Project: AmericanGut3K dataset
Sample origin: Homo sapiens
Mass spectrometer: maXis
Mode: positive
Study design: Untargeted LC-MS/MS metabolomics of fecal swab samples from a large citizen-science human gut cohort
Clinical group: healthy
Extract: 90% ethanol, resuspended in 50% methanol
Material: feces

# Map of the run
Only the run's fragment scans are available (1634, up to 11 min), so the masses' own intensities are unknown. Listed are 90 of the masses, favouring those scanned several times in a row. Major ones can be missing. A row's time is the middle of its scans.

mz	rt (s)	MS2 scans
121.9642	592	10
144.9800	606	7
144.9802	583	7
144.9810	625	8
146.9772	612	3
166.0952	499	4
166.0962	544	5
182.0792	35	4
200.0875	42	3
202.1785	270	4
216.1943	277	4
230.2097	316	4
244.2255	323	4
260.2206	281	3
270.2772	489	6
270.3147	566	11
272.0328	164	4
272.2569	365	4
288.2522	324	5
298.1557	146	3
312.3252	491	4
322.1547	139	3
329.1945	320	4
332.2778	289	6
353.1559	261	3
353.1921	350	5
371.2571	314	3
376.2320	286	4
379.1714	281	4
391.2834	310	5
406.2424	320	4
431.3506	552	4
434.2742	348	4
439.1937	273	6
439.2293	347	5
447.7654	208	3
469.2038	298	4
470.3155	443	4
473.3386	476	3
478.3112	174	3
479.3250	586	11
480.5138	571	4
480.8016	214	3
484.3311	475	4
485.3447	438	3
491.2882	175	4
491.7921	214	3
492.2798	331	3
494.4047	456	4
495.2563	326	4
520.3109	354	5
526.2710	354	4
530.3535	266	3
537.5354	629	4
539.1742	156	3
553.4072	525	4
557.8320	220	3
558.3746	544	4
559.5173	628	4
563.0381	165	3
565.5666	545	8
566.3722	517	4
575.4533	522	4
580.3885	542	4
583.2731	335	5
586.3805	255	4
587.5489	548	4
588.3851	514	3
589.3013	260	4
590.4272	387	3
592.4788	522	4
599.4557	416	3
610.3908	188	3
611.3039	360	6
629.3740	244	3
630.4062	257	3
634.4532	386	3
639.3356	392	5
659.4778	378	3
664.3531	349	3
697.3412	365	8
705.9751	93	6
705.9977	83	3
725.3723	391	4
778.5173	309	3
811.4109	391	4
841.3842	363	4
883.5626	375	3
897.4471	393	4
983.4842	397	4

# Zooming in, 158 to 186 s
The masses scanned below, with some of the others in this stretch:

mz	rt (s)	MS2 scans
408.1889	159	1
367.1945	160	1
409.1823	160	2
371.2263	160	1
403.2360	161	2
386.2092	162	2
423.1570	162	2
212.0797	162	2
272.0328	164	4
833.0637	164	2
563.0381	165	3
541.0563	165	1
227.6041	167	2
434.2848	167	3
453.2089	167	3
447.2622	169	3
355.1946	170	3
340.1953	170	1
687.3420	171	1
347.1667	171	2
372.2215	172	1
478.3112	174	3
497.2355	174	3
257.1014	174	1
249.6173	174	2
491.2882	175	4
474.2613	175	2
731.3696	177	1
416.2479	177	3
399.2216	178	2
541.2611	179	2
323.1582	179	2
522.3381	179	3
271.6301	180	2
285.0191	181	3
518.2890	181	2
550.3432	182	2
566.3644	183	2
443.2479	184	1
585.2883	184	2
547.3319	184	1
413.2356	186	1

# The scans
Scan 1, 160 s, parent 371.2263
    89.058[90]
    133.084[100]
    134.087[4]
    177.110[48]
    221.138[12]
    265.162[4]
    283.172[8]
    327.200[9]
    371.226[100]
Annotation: The ion is C16H35O9+. A better scan would help confirm this.

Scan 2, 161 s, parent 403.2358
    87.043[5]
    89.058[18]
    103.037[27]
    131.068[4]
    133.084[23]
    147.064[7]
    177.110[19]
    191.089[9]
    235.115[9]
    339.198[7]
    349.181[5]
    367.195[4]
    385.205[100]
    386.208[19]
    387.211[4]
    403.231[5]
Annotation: Likely magnesium adduct ion: MgC14H36N4O6Na+. (p = 0.73)

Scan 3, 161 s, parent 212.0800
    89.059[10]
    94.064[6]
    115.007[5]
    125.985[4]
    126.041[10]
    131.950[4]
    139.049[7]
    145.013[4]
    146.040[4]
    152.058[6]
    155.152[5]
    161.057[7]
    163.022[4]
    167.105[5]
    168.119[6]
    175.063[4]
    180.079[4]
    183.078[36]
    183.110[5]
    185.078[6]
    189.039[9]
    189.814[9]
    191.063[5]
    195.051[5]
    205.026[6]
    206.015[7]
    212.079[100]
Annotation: Neutral losses: C2H4O2 to 152.058. Low-mass fragments fit 94.064 C6H8N+, 89.059 C4H9O2+. Commonly read as 89.059 (polyethylene glycol unit), though other structures fit.

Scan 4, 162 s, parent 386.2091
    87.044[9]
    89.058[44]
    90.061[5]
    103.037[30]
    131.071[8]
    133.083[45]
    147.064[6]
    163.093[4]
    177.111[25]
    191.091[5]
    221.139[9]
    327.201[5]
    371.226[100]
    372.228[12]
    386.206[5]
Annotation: Likely magnesium adduct ion: MgC13H34N2O9+. (p = 0.74)

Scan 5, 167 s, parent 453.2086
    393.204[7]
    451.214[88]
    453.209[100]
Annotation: Ion formula probably C24H31F2O6+. A better scan would help confirm this.

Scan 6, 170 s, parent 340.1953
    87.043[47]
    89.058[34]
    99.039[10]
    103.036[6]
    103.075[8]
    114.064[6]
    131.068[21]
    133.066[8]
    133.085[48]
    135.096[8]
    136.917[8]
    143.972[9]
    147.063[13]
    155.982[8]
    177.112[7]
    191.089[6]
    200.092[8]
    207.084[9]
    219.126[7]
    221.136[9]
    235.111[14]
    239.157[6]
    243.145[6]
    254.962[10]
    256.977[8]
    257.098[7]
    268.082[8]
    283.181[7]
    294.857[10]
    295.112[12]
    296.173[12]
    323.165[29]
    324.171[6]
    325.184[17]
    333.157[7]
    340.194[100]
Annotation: Ion formula probably C14H30NO8+. A better scan would help confirm this.

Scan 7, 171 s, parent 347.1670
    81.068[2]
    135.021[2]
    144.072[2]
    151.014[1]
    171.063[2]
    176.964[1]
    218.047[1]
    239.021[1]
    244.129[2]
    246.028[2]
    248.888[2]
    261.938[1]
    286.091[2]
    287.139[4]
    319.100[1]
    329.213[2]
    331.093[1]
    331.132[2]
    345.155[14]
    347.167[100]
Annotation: Ion formula probably C14H28NaO8+. This ion alone may not settle the call.

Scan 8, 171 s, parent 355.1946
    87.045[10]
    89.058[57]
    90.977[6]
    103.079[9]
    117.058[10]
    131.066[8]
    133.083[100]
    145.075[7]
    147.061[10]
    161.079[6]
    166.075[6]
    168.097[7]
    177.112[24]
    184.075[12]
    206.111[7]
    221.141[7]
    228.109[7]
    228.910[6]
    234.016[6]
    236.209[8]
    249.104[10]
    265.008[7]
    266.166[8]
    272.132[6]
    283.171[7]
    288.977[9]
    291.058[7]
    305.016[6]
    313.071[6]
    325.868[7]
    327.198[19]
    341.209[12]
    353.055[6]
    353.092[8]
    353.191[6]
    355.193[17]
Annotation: Ion formula probably C15H31O9+. A better scan would help confirm this.

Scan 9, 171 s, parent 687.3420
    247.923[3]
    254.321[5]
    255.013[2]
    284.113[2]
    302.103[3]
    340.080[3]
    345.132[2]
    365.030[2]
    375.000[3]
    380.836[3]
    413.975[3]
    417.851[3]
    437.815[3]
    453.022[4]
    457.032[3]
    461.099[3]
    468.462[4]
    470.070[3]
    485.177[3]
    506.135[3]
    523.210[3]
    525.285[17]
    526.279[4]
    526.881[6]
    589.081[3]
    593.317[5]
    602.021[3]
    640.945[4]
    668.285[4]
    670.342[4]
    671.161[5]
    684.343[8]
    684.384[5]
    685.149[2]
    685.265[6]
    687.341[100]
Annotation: Ion formula probably C28H56NaO17+. A better scan would help confirm this.

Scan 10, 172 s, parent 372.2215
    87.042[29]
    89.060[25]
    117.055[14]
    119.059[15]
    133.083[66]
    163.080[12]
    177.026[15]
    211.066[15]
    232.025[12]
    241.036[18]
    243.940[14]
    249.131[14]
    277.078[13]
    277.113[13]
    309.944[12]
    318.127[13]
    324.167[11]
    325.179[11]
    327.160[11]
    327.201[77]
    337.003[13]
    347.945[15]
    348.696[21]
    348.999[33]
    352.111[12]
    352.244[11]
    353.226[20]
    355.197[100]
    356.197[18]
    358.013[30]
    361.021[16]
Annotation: The ion is C15H34NO9+. A better scan would help confirm this. Some main peaks are unassigned, so the spectrum may be mixed.

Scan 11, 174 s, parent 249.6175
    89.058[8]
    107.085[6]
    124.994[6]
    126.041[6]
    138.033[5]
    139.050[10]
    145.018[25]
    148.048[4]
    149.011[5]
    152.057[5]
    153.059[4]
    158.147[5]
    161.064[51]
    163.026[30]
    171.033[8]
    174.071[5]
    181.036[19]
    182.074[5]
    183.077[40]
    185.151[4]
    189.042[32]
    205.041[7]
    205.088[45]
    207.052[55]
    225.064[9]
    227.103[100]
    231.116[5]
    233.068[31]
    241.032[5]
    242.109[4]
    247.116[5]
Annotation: Unassigned.

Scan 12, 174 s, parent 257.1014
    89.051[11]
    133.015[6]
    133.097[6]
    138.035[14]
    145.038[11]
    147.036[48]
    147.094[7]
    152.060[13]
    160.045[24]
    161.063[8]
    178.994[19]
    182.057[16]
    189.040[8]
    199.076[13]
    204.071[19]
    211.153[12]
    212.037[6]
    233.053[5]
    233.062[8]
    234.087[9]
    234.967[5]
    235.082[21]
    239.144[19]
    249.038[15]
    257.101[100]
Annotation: Neutral losses: C5H8 to 189.040. Low-mass fragments fit 133.097 C5H13N2O2+.

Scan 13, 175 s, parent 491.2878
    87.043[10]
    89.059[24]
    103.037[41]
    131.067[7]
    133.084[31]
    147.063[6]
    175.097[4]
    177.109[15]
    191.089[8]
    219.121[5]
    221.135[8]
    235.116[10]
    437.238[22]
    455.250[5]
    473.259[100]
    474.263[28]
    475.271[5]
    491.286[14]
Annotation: Low-mass fragments fit 89.059 C4H9O2+, 87.043 C4H7O2+. Commonly read as 89.059 (polyethylene glycol unit), though other structures fit.

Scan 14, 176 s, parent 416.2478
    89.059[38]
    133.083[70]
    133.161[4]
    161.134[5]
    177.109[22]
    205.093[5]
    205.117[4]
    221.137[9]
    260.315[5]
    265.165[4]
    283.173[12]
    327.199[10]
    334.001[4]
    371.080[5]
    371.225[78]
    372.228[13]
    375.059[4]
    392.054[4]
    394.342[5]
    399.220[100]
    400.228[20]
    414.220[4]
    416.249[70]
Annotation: Ion formula probably C17H38NO10+. This ion alone may not settle the call. (p = 0.74).
Annotated peaks:
- 416.249 precursor
- 399.220 C17H35O10+ (loss of NH3)
- 371.225 C16H35O9+ (loss of CH3NO)
- 327.199 C14H31O8+ (loss of C3H7NO2)
- 265.165 C12H25O6+ (loss of C5H13NO4)
- 221.137 C10H21O5+ (loss of C7H17NO5)
- 89.059 C4H9O2+

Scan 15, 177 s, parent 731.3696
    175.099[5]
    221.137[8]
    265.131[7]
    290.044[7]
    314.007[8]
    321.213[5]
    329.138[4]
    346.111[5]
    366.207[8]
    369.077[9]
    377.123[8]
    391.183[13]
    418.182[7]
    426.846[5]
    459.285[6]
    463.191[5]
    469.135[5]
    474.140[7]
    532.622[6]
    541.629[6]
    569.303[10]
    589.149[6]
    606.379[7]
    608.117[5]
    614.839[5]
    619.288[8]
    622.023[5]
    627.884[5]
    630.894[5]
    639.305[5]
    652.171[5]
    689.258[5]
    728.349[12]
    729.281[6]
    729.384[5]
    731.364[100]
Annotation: Ion formula probably C30H60NaO18+. This ion alone may not settle the call.

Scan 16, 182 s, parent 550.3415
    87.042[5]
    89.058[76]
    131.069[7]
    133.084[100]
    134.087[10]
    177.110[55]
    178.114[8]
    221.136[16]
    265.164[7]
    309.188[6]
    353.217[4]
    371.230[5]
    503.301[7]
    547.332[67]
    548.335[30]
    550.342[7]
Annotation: Ion formula probably C23H52NO13+. A better scan would help confirm this. Some main peaks are unassigned, so the spectrum may be mixed.

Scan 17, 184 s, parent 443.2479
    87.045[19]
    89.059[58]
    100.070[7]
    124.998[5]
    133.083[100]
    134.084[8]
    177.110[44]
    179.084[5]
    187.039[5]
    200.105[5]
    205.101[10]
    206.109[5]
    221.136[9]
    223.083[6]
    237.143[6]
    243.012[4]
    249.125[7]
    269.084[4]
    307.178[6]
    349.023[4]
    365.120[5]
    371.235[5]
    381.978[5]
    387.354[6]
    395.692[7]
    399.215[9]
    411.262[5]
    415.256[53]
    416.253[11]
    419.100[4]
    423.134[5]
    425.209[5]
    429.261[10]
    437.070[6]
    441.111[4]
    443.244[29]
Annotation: Ion formula probably C19H39O11+. Some main peaks are unassigned, so the spectrum may be mixed.

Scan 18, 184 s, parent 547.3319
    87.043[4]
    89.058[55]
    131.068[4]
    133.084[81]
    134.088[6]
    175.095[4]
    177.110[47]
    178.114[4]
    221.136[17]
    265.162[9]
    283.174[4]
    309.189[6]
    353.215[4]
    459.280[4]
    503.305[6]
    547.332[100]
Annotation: Ion formula probably C24H51O13+. A better scan would help confirm this.

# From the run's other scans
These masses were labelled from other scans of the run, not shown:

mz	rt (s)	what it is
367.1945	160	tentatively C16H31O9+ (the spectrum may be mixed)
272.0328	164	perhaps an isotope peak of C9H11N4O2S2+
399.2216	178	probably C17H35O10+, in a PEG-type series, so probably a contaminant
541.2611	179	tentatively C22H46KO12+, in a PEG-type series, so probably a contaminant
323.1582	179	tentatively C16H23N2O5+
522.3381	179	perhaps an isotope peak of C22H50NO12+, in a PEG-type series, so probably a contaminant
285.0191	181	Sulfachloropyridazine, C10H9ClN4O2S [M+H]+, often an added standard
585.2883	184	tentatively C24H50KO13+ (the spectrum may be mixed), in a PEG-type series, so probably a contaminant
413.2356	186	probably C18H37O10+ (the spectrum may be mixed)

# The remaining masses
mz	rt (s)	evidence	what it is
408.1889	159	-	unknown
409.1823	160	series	probably an ethoxylated polymer, in a series 44.026 Da apart in neutral mass
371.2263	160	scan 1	probably C16H35O9+
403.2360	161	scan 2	probably a magnesium adduct ion, in a PEG-type series, so probably a contaminant
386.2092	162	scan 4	probably a magnesium adduct ion
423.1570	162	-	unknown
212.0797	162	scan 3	unknown
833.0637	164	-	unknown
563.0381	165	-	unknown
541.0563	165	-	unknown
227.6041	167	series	probably an ethoxylated polymer, in a series 44.026 Da apart in neutral mass
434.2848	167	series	probably an ethoxylated polymer, in a series 44.026 Da apart in neutral mass
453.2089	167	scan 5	tentatively C24H31F2O6+, in a PEG-type series, so probably a contaminant
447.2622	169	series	probably an ethoxylated polymer, in a series 44.026 Da apart in neutral mass
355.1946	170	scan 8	tentatively C15H31O9+, in a PEG-type series, so probably a contaminant
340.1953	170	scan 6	tentatively C14H30NO8+
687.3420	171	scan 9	tentatively C28H56NaO17+
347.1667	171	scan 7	tentatively C14H28NaO8+
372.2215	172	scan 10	probably C15H34NO9+ (the spectrum may be mixed)
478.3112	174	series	probably an ethoxylated polymer, in a series 44.026 Da apart in neutral mass
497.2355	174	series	probably an ethoxylated polymer, in a series 44.026 Da apart in neutral mass
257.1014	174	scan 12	unknown
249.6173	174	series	probably an ethoxylated polymer, in a series 44.026 Da apart in neutral mass
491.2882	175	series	probably an ethoxylated polymer, in a series 44.026 Da apart in neutral mass
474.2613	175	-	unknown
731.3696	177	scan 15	tentatively C30H60NaO18+
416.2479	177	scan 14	tentatively C17H38NO10+
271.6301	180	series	probably an ethoxylated polymer, in a series 44.026 Da apart in neutral mass
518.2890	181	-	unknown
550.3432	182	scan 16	tentatively C23H52NO13+ (the spectrum may be mixed)
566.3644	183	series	probably an ethoxylated polymer, in a series 44.026 Da apart in neutral mass
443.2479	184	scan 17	tentatively C19H39O11+ (the spectrum may be mixed), in a PEG-type series, so probably a contaminant
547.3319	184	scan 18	tentatively C24H51O13+